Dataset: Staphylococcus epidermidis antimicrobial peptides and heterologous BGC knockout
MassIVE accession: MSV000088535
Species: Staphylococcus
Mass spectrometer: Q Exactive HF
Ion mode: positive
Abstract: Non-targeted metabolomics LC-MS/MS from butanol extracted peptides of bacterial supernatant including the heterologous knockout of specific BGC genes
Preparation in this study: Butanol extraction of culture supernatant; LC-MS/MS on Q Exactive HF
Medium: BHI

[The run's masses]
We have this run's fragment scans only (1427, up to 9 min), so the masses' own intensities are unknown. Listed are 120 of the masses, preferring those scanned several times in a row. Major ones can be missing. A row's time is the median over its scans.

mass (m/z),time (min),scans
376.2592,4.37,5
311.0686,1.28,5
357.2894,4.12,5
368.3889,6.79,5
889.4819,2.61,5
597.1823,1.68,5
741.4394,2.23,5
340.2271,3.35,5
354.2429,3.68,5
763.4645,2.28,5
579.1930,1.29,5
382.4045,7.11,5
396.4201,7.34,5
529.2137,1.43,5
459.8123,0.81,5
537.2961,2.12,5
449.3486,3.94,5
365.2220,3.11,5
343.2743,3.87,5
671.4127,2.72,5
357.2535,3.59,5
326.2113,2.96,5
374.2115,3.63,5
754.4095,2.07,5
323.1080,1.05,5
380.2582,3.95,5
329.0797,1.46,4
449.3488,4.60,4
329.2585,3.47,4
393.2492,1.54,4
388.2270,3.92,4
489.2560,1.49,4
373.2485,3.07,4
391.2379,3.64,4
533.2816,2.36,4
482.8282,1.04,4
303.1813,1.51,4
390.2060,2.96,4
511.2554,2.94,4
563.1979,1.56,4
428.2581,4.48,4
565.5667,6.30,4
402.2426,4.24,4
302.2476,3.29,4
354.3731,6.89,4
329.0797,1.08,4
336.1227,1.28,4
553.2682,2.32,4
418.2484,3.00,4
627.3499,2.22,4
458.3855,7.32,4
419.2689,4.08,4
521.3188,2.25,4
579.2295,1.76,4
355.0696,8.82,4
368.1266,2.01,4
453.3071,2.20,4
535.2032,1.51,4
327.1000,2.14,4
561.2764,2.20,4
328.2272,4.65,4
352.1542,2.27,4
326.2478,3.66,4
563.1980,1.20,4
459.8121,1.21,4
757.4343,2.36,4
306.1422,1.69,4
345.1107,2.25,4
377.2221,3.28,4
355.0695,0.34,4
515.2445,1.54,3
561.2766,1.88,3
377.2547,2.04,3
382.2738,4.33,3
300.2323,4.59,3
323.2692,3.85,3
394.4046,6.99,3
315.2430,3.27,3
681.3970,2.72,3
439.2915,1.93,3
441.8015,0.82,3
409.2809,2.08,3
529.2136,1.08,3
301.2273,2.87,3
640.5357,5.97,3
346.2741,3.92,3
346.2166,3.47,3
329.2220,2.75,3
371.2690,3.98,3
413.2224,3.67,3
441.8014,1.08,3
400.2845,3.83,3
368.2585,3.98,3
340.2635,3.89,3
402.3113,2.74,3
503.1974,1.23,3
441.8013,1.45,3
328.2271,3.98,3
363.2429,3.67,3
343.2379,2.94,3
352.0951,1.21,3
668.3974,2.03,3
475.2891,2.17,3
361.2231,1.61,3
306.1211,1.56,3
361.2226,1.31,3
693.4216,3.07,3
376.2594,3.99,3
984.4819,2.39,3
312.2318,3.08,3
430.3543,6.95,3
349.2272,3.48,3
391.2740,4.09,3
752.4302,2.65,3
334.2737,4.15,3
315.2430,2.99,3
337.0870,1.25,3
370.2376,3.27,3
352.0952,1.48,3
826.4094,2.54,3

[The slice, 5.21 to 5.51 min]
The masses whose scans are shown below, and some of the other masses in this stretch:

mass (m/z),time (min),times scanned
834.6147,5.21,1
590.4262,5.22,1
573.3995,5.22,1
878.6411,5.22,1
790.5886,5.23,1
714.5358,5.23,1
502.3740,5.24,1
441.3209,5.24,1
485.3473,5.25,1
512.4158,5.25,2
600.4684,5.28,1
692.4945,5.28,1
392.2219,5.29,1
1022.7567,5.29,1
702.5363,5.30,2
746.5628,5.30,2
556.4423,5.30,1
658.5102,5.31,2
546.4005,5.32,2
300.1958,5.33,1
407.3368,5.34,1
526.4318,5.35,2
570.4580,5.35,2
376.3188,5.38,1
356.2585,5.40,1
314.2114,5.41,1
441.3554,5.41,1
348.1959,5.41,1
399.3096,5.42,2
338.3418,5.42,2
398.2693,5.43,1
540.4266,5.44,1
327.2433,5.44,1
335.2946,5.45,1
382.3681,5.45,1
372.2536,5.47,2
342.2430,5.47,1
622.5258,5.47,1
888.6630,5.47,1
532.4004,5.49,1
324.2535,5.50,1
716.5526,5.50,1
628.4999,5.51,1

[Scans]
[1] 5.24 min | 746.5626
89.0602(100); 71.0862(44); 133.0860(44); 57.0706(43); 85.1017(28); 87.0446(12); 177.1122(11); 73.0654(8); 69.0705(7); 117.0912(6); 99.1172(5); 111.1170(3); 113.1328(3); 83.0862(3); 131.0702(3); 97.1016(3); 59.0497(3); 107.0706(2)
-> Ion C37H80NO13+, likely [M+NH4]+ of C37H76O13; structure open.
Peak assignments:
57.0706 = C4H9+
69.0705 = C5H9+
71.0862 = C5H11+
73.0654 = C4H9O+
85.1017 = C6H13+
87.0446 = C4H7O2+
89.0602 = C4H9O2+
99.1172 = C7H15+
117.0912 = C6H13O2+
133.0860 = C6H13O3+
177.1122 = C8H17O4+

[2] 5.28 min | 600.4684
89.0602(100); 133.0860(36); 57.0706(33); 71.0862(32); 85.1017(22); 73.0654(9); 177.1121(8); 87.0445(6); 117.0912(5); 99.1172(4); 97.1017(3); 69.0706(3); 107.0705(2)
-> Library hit: Polidocanol; C30H62O10; [M+NH4]+; CCCCCCCCCCCCOCCOCCOCCOCCOCCOCCOCCOCCOCCO. Chain, branch and double-bond positions are not determined.
Peak assignments:
57.0706 = C4H9+
69.0706 = C5H9+
71.0862 = C5H11+
73.0654 = C4H9O+
85.1017 = C6H13+
87.0445 = C4H7O2+
89.0602 = C4H9O2+
97.1017 = C7H13+
99.1172 = C7H15+
107.0705 = C4H11O3+
117.0912 = C6H13O2+
133.0860 = C6H13O3+
177.1121 = C8H17O4+

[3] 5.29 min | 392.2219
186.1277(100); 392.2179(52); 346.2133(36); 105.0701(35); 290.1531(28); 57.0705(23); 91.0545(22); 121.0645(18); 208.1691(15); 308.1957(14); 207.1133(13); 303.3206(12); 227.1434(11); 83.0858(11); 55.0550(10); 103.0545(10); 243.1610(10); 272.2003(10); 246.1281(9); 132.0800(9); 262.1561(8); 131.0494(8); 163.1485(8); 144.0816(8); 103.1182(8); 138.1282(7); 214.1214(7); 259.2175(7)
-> By mass alone: 163.1485 C12H19+, 144.0816 C10H10N+, 138.1282 C9H16N+, 105.0701 C8H9+, 103.0545 C8H7+, 91.0545 C7H7+, 83.0858 C6H11+, 57.0705 C4H9+.

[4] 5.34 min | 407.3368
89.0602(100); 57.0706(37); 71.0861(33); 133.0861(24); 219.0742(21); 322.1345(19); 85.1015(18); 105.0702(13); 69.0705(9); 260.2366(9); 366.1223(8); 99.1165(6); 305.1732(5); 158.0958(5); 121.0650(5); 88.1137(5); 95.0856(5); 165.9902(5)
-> [M+H]+ of C22H46O6; probably Laureth-5, CCCCCCCCCCCCOCCOCCOCCOCCOCCO or a near isomer. Class: Organooxygen compounds.
Peak assignments:
57.0706 = C4H9+
69.0705 = C5H9+
71.0861 = C5H11+
85.1015 = C6H13+
95.0856 = C7H11+
99.1165 = C7H15+
105.0702 = C8H9+
121.0650 = C8H9O+

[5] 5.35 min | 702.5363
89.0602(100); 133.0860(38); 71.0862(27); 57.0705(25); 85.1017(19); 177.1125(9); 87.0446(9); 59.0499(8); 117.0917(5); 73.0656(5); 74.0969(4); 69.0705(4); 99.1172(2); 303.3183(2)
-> Ion C35H76NO12+, likely [M+NH4]+ of C35H72O12; structure open.
Peak assignments:
57.0705 = C4H9+
59.0499 = C3H7O+
71.0862 = C5H11+
73.0656 = C4H9O+
85.1017 = C6H13+
87.0446 = C4H7O2+
89.0602 = C4H9O2+
117.0917 = C6H13O2+
133.0860 = C6H13O3+
177.1125 = C8H17O4+

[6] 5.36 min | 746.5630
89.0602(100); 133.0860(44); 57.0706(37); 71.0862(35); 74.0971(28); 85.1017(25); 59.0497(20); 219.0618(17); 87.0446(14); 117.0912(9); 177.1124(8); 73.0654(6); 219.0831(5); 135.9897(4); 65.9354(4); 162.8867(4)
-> Composition C37H80NO13+; not identified further.
Peak assignments:
57.0706 = C4H9+
59.0497 = C3H7O+
71.0862 = C5H11+
73.0654 = C4H9O+
85.1017 = C6H13+
87.0446 = C4H7O2+
89.0602 = C4H9O2+
117.0912 = C6H13O2+
133.0860 = C6H13O3+
177.1124 = C8H17O4+

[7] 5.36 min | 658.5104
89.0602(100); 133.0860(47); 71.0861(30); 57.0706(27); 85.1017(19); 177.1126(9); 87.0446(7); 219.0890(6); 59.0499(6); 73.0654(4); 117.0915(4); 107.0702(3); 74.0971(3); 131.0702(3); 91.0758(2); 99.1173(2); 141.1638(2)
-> Tentatively C13-Alcohol-10-ethoxylate, CCCCCCCCCCCCCOCCOCCOCCOCCOCCOCCOCCOCCOCCOCCO or a related isomer (C33H68O11, [M+NH4]+). Class: Organooxygen compounds.
Possible structures for C33H68O11 [M+NH4]+ (probability):
C13-Alcohol-10-ethoxylate, CCCCCCCCCCCCCOCCOCCOCCOCCOCCOCCOCCOCCOCCOCCO: 0.38
CC(C)CCCCCCCCCCOCCOCCOCCOCCOCCOCCOCCOCCOCCOCCO: 0.04
not listed: 0.58
Peak assignments:
57.0706 = C4H9+
59.0499 = C3H7O+
71.0861 = C5H11+
73.0654 = C4H9O+
85.1017 = C6H13+
87.0446 = C4H7O2+
89.0602 = C4H9O2+
133.0860 = C6H13O3+
177.1126 = C8H17O4+

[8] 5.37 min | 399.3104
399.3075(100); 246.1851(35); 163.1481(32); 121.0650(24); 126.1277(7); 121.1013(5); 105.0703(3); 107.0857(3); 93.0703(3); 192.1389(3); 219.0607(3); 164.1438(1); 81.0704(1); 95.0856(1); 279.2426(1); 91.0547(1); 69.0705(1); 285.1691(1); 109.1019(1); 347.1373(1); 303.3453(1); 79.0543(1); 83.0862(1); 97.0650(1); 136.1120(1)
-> By mass alone: 163.1481 C12H19+, 126.1277 C8H16N+, 121.1013 C9H13+, 121.0650 C8H9O+, 107.0857 C8H11+, 105.0703 C8H9+, 93.0703 C7H9+.

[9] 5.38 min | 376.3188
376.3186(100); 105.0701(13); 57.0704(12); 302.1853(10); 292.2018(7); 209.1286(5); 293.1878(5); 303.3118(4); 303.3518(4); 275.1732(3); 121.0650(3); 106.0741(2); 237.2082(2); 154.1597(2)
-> By mass alone: 154.1597 C10H20N+, 121.0650 C8H9O+, 105.0701 C8H9+, 57.0704 C4H9+.

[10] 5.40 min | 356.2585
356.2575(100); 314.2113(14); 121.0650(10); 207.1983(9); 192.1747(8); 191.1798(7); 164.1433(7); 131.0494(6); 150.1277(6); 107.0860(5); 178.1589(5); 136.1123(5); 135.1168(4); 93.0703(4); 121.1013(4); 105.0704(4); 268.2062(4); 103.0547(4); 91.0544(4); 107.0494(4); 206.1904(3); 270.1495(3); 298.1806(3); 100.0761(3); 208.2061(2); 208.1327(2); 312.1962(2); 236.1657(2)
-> Ion C23H34NO2+, likely [M+H]+ of C23H33NO2; structure open.
Peak assignments:
91.0544 = C7H7+
93.0703 = C7H9+
100.0761 = C5H10NO+
103.0547 = C8H7+
105.0704 = C8H9+
107.0494 = C7H7O+
107.0860 = C8H11+
121.0650 = C8H9O+
121.1013 = C9H13+
131.0494 = C9H7O+
135.1168 = C10H15+
136.1123 = C9H14N+
150.1277 = C10H16N+
164.1433 = C11H18N+ (loss of C12H16O2)
178.1589 = C12H20N+ (loss of C11H14O2)
191.1798 = C14H23+ (loss of C9H11NO2)
192.1747 = C13H22N+ (loss of C10H12O2)
206.1904 = C14H24N+ (loss of C9H10O2)
208.2061 = C14H26N+ (loss of C9H8O2)
236.1657 = C14H22NO2+ (loss of C9H12)
268.2062 = C19H26N+ (loss of C4H8O2)
270.1495 = C17H20NO2+ (loss of C6H14)
298.1806 = C19H24NO2+ (loss of C4H10)
312.1962 = C20H26NO2+ (loss of C3H8)
314.2113 = C20H28NO2+ (loss of C3H6)
356.2575 = C23H34NO2+ precursor

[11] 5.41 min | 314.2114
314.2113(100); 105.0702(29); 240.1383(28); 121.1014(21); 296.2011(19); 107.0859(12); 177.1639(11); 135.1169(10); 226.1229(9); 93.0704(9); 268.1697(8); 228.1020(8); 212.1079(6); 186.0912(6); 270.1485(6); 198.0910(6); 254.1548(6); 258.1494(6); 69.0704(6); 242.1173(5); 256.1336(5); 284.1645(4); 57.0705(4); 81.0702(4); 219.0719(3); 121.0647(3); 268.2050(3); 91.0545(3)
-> Composition C20H28NO2+; not identified further.
Peak assignments:
57.0705 = C4H9+
69.0704 = C5H9+
81.0702 = C6H9+
91.0545 = C7H7+
93.0704 = C7H9+
105.0702 = C8H9+
107.0859 = C8H11+
121.0647 = C8H9O+ (loss of C12H19NO)
121.1014 = C9H13+ (loss of C11H15NO2)
135.1169 = C10H15+ (loss of C10H13NO2)
177.1639 = C13H21+ (loss of C7H7NO2)
186.0912 = C12H12NO+ (loss of C8H16O)
198.0910 = C13H12NO+ (loss of C7H16O)
212.1079 = C14H14NO+ (loss of C6H14O)
226.1229 = C15H16NO+ (loss of C5H12O)
228.1020 = C14H14NO2+ (loss of C6H14)
240.1383 = C16H18NO+ (loss of C4H10O)
242.1173 = C15H16NO2+ (loss of C5H12)
254.1548 = C17H20NO+ (loss of C3H8O)
256.1336 = C16H18NO2+ (loss of C4H10)
258.1494 = C16H20NO2+ (loss of C4H8)
268.1697 = C18H22NO+ (loss of C2H6O)
284.1645 = C18H22NO2+ (loss of C2H6)
296.2011 = C20H26NO+ (loss of H2O)
314.2113 = C20H28NO2+ precursor

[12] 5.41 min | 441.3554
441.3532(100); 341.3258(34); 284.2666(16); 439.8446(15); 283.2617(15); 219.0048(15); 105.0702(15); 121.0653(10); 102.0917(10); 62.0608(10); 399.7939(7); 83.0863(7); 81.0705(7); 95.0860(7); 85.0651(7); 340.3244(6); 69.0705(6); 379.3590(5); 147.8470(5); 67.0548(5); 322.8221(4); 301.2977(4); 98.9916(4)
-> By mass alone: 121.0653 C8H9O+, 105.0702 C8H9+, 102.0917 C5H12NO+, 95.0860 C7H11+, 85.0651 C5H9O+, 81.0705 C6H9+, 69.0705 C5H9+, 67.0548 C5H7+.

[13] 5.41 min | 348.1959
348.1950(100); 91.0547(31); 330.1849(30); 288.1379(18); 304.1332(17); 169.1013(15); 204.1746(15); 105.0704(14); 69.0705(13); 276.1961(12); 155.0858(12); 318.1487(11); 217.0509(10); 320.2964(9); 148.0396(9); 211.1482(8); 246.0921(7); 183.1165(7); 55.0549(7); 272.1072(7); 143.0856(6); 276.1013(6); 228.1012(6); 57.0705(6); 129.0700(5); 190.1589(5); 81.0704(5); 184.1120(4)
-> Composition C23H26NO2+; not identified further.
Peak assignments:
55.0549 = C4H7+
57.0705 = C4H9+
69.0705 = C5H9+
81.0704 = C6H9+
91.0547 = C7H7+
105.0704 = C8H9+
129.0700 = C10H9+
143.0856 = C11H11+
148.0396 = C8H6NO2+
155.0858 = C12H11+ (loss of C11H15NO2)
169.1013 = C13H13+ (loss of C10H13NO2)
183.1165 = C14H15+ (loss of C9H11NO2)
184.1120 = C13H14N+ (loss of C10H12O2)
190.1589 = C13H20N+ (loss of C10H6O2)
211.1482 = C16H19+ (loss of C7H7NO2)
246.0921 = C17H12NO+ (loss of C6H14O)
304.1332 = C20H18NO2+ (loss of C3H8)
348.1950 = C23H26NO2+ precursor

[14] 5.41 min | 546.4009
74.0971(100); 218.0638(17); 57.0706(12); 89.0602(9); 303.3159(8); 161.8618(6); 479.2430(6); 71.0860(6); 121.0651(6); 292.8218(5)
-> By mass alone: 121.0651 C8H9O+, 89.0602 C4H9O2+, 74.0971 C4H12N+, 71.0860 C5H11+. Ranked ion formulas (unconfirmed): C29H56NO8+, score 0.17.

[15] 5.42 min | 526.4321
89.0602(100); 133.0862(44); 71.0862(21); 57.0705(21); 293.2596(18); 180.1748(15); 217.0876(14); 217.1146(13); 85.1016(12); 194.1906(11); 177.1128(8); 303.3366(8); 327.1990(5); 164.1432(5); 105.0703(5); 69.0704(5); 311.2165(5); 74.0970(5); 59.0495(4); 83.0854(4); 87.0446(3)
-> Tentatively CCCCCCCCCCCCCOCCOCCOCCOCCOCCOCCOCCO or a related isomer (C27H56O8, [M+NH4]+).
Peak assignments:
57.0705 = C4H9+
69.0704 = C5H9+
71.0862 = C5H11+
85.1016 = C6H13+
105.0703 = C8H9+
164.1432 = C11H18N+
180.1748 = C12H22N+
194.1906 = C13H24N+

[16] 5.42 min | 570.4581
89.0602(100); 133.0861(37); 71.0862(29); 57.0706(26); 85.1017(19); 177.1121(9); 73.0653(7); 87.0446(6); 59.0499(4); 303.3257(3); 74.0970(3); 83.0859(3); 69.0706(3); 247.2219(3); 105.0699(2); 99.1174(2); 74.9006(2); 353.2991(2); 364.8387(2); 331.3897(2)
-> Tentatively CCCCCCCCCCCCCOCCOCCOCCOCCOCCOCCOCCOCCO or a related isomer (C29H60O9, [M+NH4]+).
Possible structures for C29H60O9 [M+NH4]+ (probability):
CCCCCCCCCCCCCOCCOCCOCCOCCOCCOCCOCCOCCO: 0.41
CC(C)CCCCCCCCCCOCCOCCOCCOCCOCCOCCOCCOCCO: 0.10
not listed: 0.49
Peak assignments:
57.0706 = C4H9+
59.0499 = C3H7O+
71.0862 = C5H11+
73.0653 = C4H9O+
85.1017 = C6H13+
87.0446 = C4H7O2+
89.0602 = C4H9O2+
133.0861 = C6H13O3+
177.1121 = C8H17O4+

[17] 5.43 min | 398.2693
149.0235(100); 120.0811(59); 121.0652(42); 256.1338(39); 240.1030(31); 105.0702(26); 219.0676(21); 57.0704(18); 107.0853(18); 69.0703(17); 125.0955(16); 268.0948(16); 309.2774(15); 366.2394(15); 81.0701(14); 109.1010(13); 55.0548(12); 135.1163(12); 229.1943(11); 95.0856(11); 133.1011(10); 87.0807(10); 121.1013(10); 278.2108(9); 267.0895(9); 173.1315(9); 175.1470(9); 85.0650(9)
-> Ranked ion formulas (unconfirmed): C25H36NO3+, score 0.83. Top candidate: [M+H]+ of C25H35NO3. Under C25H36NO3+: peaks explained: 256.1338 C16H18NO2+, 240.1030 C15H14NO2+, 149.0235 C8H5O3+, 135.1163 C10H15+, 133.1011 C10H13+, 125.0955 C8H13O+, 121.1013 C9H13+, 121.0652 C8H9O+, 120.0811 C8H10N+, 109.1010 C8H13+, 107.0853 C8H11+, 105.0702 C8H9+, 95.0856 C7H11+, 87.0807 C5H11O+, 85.0650 C5H9O+, 81.0701 C6H9+, 69.0703 C5H9+, 57.0704 C4H9+, 55.0548 C4H7+.

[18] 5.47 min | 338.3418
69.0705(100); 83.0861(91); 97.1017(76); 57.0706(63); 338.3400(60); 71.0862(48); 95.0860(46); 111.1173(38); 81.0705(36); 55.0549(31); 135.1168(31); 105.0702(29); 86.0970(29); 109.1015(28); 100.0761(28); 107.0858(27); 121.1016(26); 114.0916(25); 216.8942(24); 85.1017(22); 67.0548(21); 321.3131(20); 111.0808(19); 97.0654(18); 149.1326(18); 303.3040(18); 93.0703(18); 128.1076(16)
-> C22H43NO, seen as [M+H]+: FA 22:1 amide.
Peak assignments:
55.0549 = C4H7+
57.0706 = C4H9+
67.0548 = C5H7+
69.0705 = C5H9+
71.0862 = C5H11+
81.0705 = C6H9+
83.0861 = C6H11+
85.1017 = C6H13+
93.0703 = C7H9+
95.0860 = C7H11+
97.0654 = C6H9O+
97.1017 = C7H13+
100.0761 = C5H10NO+
107.0858 = C8H11+
109.1015 = C8H13+
111.0808 = C7H11O+
111.1173 = C8H15+
114.0916 = C6H12NO+
121.1016 = C9H13+
128.1076 = C7H14NO+
135.1168 = C10H15+
149.1326 = C11H17+
338.3400 = C22H44NO+ precursor

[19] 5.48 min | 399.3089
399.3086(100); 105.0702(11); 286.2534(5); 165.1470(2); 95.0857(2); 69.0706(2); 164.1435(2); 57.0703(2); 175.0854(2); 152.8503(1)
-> By mass alone: 164.1435 C11H18N+, 105.0702 C8H9+, 95.0857 C7H11+, 57.0703 C4H9+.

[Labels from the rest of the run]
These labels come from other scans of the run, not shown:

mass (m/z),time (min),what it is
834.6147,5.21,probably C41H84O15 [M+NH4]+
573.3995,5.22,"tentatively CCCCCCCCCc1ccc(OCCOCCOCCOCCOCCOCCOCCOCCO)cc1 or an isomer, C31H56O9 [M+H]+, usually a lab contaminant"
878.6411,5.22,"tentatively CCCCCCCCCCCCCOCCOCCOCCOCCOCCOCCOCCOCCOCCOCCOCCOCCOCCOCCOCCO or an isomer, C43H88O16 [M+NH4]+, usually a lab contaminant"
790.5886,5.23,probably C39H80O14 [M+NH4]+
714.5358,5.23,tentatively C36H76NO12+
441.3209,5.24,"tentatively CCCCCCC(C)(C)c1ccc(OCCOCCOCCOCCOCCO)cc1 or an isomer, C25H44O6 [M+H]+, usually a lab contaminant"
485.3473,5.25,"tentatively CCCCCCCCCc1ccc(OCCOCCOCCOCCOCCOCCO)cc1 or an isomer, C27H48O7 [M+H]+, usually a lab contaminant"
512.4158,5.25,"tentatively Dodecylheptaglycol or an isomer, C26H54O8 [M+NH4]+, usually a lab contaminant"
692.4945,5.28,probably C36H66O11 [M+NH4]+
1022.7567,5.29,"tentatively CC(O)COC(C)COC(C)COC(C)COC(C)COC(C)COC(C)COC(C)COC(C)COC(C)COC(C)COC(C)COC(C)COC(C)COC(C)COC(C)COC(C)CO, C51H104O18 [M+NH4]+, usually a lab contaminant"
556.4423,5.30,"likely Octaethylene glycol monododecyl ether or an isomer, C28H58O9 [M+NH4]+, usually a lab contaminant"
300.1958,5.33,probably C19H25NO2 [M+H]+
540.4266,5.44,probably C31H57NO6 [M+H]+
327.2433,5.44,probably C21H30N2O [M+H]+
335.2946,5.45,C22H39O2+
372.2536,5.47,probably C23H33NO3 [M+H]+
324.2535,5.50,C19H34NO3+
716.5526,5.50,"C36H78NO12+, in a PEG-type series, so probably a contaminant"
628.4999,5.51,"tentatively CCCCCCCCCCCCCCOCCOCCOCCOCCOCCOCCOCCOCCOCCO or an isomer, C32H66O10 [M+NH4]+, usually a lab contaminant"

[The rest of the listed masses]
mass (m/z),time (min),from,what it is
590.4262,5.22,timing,"probably [M+NH4]+ of the molecule that gives 573.3995 (tentatively CCCCCCCCCc1ccc(OCCOCCOCCOCCOCCOCCOCCOCCO)cc1 or an isomer), usually a lab contaminant"
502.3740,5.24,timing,"probably [M+NH4]+ of the molecule that gives 485.3473 (tentatively CCCCCCCCCc1ccc(OCCOCCOCCOCCOCCOCCO)cc1 or an isomer), usually a lab contaminant"
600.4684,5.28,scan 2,"putatively Polidocanol or an isomer, C30H62O10 [M+NH4]+, usually a lab contaminant"
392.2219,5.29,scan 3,unassigned
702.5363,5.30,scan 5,probably C35H72O12 [M+NH4]+
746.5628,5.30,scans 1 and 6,probably C37H76O13 [M+NH4]+
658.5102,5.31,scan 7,"tentatively C13-Alcohol-10-ethoxylate or an isomer, C33H68O11 [M+NH4]+, usually a lab contaminant"
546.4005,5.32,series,"likely an ethoxylated polymer, in a series 44.026 Da apart in neutral mass"
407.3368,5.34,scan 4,"likely Laureth-5 or an isomer, C22H46O6 [M+H]+, usually a lab contaminant"
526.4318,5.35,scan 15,"tentatively CCCCCCCCCCCCCOCCOCCOCCOCCOCCOCCOCCO or an isomer, C27H56O8 [M+NH4]+, usually a lab contaminant"
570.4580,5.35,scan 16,"tentatively CCCCCCCCCCCCCOCCOCCOCCOCCOCCOCCOCCOCCO or an isomer, C29H60O9 [M+NH4]+, usually a lab contaminant"
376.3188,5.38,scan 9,unassigned
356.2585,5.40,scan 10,probably C23H33NO2 [M+H]+
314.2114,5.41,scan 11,C20H28NO2+
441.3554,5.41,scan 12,unassigned
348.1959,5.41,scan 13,C23H26NO2+
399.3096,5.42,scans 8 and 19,unassigned
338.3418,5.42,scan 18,"putatively FA 22:1 amide, C22H43NO [M+H]+, usually a lab contaminant"
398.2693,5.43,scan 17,unassigned
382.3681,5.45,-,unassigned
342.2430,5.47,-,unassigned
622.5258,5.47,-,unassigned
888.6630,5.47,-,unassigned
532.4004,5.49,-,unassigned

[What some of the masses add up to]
- At 5.22 min, 2 masses probably come from one molecule, tentatively CCCCCCCCCc1ccc(OCCOCCOCCOCCOCCOCCOCCOCCO)cc1 or an isomer (C31H56O9), usually a lab contaminant: 573.3995 [M+H]+ and 590.4262 [M+NH4]+.
- At 5.25 min, 2 masses probably come from one molecule, tentatively CCCCCCCCCc1ccc(OCCOCCOCCOCCOCCOCCO)cc1 or an isomer (C27H48O7), usually a lab contaminant: 485.3473 [M+H]+ and 502.3740 [M+NH4]+.